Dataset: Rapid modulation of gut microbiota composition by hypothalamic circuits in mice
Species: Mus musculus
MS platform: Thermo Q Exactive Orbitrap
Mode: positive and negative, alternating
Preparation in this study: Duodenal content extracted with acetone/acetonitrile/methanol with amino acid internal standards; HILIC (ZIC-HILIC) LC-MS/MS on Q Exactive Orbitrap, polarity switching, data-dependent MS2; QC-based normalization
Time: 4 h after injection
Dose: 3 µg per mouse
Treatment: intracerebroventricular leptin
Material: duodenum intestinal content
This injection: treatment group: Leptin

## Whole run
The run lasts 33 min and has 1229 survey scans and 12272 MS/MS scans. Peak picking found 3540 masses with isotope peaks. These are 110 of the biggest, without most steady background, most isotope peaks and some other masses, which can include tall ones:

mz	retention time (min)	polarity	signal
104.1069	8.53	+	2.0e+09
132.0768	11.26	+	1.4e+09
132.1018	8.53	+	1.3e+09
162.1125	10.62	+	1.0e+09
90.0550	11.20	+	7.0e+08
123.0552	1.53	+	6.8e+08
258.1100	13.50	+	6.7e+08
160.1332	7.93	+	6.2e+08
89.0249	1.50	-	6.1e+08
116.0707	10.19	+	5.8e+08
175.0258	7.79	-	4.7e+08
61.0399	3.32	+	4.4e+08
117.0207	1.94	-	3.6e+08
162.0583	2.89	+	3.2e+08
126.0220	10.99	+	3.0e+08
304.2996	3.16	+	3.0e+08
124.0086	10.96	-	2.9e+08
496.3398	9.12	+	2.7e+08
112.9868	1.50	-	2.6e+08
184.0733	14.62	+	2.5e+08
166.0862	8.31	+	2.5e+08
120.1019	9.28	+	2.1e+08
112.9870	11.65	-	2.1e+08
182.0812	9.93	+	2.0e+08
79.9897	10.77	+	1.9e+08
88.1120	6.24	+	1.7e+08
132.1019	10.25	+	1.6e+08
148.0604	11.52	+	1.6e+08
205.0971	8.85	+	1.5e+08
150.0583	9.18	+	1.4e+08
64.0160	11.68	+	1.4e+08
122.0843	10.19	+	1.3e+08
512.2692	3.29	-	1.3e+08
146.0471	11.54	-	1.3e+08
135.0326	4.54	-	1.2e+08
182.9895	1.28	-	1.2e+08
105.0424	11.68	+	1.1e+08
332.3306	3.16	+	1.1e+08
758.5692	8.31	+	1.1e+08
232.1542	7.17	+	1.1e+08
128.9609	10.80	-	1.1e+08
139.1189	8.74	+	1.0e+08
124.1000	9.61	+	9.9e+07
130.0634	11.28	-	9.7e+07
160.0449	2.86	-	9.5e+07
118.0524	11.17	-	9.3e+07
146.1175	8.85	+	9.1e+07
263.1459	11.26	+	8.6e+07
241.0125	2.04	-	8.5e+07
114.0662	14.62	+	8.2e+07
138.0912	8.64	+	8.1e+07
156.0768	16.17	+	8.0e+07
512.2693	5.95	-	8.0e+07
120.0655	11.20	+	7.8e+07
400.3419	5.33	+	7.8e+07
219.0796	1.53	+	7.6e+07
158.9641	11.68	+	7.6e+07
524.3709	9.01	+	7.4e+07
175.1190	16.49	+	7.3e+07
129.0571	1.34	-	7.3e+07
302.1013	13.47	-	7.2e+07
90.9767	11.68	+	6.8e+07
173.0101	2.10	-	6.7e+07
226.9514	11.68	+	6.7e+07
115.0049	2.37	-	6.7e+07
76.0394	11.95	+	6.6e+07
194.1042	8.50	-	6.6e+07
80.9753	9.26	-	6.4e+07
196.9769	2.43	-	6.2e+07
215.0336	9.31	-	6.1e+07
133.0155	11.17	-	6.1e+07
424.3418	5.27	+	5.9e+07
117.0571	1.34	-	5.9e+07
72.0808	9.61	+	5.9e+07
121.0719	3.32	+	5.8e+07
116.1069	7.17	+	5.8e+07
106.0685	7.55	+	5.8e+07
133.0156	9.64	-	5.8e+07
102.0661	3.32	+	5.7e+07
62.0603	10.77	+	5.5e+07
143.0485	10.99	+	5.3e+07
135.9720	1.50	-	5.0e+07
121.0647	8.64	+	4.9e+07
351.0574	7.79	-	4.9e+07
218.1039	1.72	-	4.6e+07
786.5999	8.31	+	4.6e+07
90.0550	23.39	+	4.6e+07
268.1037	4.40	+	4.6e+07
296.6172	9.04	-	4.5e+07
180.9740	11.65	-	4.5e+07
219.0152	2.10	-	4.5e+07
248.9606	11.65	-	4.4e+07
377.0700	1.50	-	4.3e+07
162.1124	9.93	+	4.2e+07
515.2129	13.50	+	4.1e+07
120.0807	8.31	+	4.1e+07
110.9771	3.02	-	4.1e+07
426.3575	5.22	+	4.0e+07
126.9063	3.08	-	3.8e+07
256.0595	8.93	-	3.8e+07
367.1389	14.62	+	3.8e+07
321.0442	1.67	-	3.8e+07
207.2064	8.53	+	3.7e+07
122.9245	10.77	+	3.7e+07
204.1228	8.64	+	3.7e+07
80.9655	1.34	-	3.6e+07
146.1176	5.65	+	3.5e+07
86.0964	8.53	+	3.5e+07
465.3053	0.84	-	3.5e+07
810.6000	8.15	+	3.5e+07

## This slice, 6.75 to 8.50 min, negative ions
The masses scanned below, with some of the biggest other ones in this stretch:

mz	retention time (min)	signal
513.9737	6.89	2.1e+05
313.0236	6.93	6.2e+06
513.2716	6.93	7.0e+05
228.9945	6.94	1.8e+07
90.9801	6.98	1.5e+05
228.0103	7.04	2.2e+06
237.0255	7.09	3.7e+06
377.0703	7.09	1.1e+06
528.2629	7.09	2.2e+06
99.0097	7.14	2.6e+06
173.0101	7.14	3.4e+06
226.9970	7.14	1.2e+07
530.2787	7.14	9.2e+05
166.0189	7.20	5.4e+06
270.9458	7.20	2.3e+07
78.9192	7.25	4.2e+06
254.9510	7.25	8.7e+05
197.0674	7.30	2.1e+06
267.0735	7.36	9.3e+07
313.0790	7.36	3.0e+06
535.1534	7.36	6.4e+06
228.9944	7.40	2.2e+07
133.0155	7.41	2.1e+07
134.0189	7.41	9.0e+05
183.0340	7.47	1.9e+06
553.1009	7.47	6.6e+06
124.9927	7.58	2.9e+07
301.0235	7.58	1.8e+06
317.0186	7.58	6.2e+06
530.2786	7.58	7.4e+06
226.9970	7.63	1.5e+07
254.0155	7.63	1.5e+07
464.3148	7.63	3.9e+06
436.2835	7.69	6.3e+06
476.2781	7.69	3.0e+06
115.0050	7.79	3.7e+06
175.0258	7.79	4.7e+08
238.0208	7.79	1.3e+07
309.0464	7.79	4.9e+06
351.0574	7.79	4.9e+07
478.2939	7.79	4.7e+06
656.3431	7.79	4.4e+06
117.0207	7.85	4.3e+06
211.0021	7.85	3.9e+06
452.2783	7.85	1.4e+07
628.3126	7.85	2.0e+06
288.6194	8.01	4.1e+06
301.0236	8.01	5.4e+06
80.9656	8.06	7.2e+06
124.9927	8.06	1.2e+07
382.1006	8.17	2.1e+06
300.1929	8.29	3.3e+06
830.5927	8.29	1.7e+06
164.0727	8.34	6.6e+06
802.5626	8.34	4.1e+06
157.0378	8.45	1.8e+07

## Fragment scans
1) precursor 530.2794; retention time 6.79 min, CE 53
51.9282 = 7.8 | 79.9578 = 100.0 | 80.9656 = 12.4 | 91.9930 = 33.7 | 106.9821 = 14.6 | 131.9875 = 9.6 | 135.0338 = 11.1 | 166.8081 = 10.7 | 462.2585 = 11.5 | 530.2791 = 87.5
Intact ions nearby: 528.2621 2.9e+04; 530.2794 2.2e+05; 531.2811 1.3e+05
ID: C26H44NO8S-; most likely C26H45NO8S as [M-H]-. No structure assigned.
Fragment ions: 530.2791 C26H44NO8S- (precursor) | 80.9656 HO3S-

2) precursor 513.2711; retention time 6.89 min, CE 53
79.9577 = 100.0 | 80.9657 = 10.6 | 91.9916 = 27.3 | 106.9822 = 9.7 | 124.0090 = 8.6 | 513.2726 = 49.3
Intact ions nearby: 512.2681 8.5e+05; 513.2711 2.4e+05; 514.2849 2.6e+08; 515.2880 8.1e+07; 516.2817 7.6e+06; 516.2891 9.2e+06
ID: Best ion formula, uncertain: C26H42NO7S-. What was isolated is the M+1 isotope of that ion.

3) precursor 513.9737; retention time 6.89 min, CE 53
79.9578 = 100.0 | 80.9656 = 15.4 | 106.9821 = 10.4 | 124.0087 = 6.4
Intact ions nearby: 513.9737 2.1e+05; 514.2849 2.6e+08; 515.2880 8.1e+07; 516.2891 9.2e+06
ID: Reads as inorganic or metal-containing ion. The spectrum may be mixed.

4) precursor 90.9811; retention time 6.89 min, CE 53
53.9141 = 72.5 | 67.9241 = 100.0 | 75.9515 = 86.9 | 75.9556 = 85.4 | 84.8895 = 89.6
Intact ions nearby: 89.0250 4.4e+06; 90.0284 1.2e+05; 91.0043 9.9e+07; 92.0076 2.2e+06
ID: Reads as inorganic or metal-containing ion. The spectrum may be mixed.

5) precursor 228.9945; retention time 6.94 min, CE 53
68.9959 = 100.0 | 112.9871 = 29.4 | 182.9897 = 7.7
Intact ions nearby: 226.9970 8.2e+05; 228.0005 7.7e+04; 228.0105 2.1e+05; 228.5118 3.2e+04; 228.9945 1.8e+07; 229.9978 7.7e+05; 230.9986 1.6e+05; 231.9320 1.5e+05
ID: Best ion formula, uncertain: C4H3F6O4-.
Fragment ions: 182.9897 C3HF6O2- | 68.9959 CF3-

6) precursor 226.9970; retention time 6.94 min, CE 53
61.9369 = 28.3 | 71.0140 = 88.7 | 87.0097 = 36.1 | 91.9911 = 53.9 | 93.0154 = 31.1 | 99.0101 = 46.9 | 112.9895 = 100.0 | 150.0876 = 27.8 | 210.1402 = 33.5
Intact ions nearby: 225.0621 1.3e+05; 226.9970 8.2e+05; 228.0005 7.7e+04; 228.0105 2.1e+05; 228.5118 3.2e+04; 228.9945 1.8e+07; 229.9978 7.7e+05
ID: Probably not a sample metabolite as such: magnesium adduct ion, MgC8H8O4Cl-.

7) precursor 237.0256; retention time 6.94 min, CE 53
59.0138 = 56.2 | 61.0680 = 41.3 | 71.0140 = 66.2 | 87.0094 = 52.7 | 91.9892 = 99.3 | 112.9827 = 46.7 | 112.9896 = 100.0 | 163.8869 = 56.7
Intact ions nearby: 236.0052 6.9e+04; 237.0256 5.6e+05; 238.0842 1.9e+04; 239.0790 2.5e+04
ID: Best ion formula, uncertain: C7H9O9-. This ion alone may not settle the call.

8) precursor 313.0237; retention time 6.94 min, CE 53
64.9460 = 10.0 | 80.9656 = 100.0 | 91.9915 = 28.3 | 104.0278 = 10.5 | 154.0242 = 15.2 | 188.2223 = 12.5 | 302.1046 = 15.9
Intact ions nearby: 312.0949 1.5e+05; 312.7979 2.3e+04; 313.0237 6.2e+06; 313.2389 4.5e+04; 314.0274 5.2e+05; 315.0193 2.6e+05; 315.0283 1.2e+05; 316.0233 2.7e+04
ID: Tentative formulas, best first: C9H13O10S- 0.13.

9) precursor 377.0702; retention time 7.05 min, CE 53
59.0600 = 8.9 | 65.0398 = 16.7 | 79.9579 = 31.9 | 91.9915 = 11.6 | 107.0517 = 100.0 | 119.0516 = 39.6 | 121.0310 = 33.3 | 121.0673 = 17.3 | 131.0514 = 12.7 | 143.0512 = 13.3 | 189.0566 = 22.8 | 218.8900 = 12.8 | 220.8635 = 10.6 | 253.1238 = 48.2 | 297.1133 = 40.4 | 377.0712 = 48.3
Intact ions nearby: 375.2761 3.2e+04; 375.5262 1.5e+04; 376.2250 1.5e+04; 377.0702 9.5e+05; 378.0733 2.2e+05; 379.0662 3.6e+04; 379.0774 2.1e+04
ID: C18H17O7S-; most likely C18H18O7S as [M-H]-. No structure assigned.

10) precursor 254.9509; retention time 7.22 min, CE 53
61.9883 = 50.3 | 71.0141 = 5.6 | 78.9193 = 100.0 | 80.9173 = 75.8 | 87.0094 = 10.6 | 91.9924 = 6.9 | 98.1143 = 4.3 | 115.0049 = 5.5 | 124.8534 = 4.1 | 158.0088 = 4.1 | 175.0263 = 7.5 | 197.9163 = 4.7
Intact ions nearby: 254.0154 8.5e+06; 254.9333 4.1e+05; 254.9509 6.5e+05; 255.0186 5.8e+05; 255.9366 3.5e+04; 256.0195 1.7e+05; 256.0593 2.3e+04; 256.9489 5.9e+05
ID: Neutral losses: C6H8O6 to 78.9193. The spectrum may be mixed.

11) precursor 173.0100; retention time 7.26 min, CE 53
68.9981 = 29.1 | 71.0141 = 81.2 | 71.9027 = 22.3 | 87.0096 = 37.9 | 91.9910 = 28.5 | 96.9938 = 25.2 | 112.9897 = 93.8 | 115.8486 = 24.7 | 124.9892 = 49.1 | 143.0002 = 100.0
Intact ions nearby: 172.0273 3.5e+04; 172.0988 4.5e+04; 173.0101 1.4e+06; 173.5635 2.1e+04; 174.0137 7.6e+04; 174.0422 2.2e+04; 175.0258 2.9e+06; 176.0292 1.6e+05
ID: Composition C6H5O6-; not identified further.

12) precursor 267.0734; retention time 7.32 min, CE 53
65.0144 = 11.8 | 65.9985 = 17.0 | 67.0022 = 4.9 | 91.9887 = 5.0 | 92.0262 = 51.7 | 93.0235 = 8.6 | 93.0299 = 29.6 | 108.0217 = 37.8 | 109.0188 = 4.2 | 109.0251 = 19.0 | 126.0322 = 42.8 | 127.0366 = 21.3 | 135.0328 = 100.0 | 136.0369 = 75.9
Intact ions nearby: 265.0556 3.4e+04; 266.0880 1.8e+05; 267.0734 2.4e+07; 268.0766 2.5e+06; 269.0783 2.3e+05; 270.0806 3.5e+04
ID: [M-H]- of C10H12N4O5, probably Inosine, O=c1nc[nH]c2c1ncn2C1OC(CO)C(O)C1O.
Possible structures for C10H12N4O5 [M-H]- (probability): 72% Inosine, O=c1nc[nH]c2c1ncn2C1OC(CO)C(O)C1O | 4% 2-(hydroxymethyl)-5-(7H-purin-6-yloxy)oxolane-3,4-diol, OCC1OC(Oc2ncnc3nc[nH]c23)C(O)C1O | 24% not listed
Fragment ions: 135.0328 C7H5NO2-• | 126.0322 C6H6O3-• | 108.0217 C6H4O2-• | 92.0262 C4H2N3- | 65.9985 C3NO- | 65.0144 C3HN2-

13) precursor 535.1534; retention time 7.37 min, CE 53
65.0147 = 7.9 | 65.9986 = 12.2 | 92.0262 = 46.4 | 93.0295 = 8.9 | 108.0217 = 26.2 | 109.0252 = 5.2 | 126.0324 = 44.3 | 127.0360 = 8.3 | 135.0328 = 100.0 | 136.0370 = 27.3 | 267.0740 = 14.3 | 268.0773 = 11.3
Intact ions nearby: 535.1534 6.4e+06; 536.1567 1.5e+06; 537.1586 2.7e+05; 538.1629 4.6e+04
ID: Comes out with scan 12, and together they fit one molecule, C10H12N4O5, as [M-H]- there and [2M-H]- here. So this ion is probably C20H23N8O10-.
Fragment ions: 267.0740 C10H11N4O5- | 135.0328 C7H5NO2-• | 126.0324 C6H6O3-• | 108.0217 C6H4O2-• | 92.0262 C4H2N3- | 65.9986 C3NO- | 65.0147 C3HN2-

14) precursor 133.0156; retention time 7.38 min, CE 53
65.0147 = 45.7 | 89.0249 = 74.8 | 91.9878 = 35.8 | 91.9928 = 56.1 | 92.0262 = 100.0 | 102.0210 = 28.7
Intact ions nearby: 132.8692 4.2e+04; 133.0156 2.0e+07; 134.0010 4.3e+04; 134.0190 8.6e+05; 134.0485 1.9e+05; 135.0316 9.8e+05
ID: Best ion formula, uncertain: C5HN4O-. This scan alone may not settle the call. Much of the strong signal is not assigned to this ion.

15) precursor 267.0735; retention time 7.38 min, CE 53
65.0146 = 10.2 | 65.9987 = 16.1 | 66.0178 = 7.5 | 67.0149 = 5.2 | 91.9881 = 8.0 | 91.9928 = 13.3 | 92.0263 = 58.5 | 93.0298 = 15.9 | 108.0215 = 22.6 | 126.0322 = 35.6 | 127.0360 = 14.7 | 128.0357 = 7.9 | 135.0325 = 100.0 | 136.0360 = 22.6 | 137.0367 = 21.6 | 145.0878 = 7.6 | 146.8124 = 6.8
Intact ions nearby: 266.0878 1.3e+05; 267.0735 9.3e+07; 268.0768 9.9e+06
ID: [M-H]- of C10H12N4O5, probably Inosine, O=c1nc[nH]c2c1ncn2C1OC(CO)C(O)C1O. Class: Purine nucleosides.
Possible structures for C10H12N4O5 [M-H]- (probability): 71% Inosine, O=c1nc[nH]c2c1ncn2C1OC(CO)C(O)C1O | 4% 2-(hydroxymethyl)-5-(7H-purin-6-yloxy)oxolane-3,4-diol, OCC1OC(Oc2ncnc3nc[nH]c23)C(O)C1O | 25% not listed
Fragment ions: 135.0325 C7H5NO2-• | 126.0322 C6H6O3-• | 108.0215 C6H4O2-• | 92.0263 C4H2N3- | 65.9987 C3NO- | 65.0146 C3HN2-

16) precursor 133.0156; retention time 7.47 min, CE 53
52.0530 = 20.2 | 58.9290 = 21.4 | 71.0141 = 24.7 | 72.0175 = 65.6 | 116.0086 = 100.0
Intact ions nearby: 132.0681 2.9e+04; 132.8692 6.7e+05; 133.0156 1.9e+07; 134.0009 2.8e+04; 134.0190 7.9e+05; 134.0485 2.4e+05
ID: Best ion formula, uncertain: C5HN4O-. This scan alone may not settle the call. Much of the strong signal is not assigned to this ion.

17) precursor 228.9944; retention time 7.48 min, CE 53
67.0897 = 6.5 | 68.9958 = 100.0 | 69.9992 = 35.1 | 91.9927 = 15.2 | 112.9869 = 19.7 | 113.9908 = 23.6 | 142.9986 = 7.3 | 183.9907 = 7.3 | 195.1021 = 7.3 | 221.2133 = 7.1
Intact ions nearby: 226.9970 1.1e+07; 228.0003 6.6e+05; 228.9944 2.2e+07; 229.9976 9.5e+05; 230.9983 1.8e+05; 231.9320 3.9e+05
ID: Composition C4H3F6O4-; not identified further. This scan alone may not settle the call.
Fragment ions: 68.9958 CF3-

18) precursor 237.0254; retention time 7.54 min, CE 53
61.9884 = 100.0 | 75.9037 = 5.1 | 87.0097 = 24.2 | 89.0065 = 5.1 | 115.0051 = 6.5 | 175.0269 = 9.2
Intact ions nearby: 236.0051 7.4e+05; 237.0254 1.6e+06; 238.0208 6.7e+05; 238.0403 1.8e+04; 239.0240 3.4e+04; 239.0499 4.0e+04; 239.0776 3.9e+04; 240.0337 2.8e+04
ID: Best ion formula, uncertain: C7H9O9-. This ion alone may not settle the call. Much of the strong signal is not assigned to this ion.

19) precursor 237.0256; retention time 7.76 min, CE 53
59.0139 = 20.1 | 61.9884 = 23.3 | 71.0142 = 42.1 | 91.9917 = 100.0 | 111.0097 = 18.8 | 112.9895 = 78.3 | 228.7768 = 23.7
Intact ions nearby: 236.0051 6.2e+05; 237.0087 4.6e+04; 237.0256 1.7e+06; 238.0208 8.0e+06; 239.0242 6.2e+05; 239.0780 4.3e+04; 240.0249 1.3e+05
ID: Best ion formula, uncertain: C7H9O9-. This ion alone may not settle the call.

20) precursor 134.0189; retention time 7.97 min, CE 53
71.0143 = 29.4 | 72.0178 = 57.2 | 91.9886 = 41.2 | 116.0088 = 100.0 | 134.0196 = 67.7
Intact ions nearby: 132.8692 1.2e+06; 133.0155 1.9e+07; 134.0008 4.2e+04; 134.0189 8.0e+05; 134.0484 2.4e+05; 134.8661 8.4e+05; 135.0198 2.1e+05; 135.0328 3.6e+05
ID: Best ion formula, uncertain: C5HN4O-. What was isolated is the M+1 isotope of that ion.

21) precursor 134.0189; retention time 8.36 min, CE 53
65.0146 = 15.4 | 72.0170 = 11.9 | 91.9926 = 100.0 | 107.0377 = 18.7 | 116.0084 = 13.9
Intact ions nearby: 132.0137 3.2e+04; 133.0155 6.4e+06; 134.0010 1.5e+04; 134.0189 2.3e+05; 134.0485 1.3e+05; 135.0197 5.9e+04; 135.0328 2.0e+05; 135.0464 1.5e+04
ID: Best ion formula, uncertain: C5HN4O-. What was isolated is the M+1 isotope of that ion.

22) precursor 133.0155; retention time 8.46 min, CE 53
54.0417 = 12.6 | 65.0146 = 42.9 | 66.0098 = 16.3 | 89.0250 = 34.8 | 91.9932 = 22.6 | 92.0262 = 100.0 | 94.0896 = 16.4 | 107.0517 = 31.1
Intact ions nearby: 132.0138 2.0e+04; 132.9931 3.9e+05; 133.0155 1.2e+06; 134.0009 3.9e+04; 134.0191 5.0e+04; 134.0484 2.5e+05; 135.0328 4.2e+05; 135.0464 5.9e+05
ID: Best ion formula, uncertain: C5HN4O-. Much of the strong signal is not assigned to this ion.

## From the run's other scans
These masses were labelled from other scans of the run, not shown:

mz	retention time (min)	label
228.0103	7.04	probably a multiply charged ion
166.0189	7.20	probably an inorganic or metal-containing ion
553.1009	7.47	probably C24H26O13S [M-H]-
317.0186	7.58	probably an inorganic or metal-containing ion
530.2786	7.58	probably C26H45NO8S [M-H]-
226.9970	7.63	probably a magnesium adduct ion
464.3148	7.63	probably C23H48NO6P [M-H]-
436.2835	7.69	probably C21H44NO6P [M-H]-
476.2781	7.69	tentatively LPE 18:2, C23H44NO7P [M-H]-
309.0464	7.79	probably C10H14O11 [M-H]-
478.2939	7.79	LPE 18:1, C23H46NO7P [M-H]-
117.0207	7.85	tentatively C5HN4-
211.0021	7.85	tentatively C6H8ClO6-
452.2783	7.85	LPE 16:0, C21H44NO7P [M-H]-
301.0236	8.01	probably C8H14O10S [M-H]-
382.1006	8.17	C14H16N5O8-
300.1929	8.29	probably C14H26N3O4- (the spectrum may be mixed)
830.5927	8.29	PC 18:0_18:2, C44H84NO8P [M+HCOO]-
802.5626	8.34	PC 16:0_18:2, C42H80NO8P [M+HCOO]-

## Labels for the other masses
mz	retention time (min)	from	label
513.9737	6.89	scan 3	probably an inorganic or metal-containing ion
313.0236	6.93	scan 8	no label
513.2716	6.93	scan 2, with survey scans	probably an isotope peak of 512.2683
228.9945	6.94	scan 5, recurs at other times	tentatively C4H3F6O4- (perhaps background, or a peak's tail)
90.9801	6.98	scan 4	probably an inorganic or metal-containing ion
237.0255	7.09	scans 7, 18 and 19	tentatively C7H9O9-
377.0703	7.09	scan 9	probably C18H18O7S [M-H]-
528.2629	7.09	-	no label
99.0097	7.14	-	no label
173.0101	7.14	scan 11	probably C6H5O6-
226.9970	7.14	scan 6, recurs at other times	probably a magnesium adduct ion (perhaps background, or a peak's tail)
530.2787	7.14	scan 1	probably C26H45NO8S [M-H]-
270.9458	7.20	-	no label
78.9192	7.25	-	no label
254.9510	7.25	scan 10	no label
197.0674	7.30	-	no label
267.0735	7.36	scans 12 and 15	likely Inosine, C10H12N4O5 [M-H]-
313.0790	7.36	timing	probably [M+HCOO]- of the molecule that gives 267.0735 (likely Inosine)
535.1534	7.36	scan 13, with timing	probably [2M-H]- of the molecule that gives 267.0735 (likely Inosine)
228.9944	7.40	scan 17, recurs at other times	probably C4H3F6O4- (perhaps background, or a peak's tail)
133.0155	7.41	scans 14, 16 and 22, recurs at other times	tentatively C5HN4O- (the spectrum may be mixed) (perhaps background, or a peak's tail)
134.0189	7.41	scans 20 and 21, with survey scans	probably an isotope peak of 133.0155
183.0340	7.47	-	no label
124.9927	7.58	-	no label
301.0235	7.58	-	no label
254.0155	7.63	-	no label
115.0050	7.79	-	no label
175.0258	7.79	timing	probably [M-H]- of the molecule that gives 211.0021 (tentatively C6H8O6)
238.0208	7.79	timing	probably [M+NO3]- of the molecule that gives 211.0021 (tentatively C6H8O6)
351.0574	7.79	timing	probably [2M-H]- of the molecule that gives 211.0021 (tentatively C6H8O6)
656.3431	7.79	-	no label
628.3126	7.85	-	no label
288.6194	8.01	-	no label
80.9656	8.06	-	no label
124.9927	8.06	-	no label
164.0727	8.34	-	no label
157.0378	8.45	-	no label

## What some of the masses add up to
- At 7.36 min, 3 masses probably come from one molecule, likely Inosine (C10H12N4O5): 267.0735 [M-H]-, 313.0790 [M+HCOO]- and 535.1534 [2M-H]-.
- At 7.85 min, 4 masses probably come from one molecule, C6H8O6: 211.0021 [M+Cl]-, 175.0258 [M-H]-, 238.0208 [M+NO3]- and 351.0574 [2M-H]-.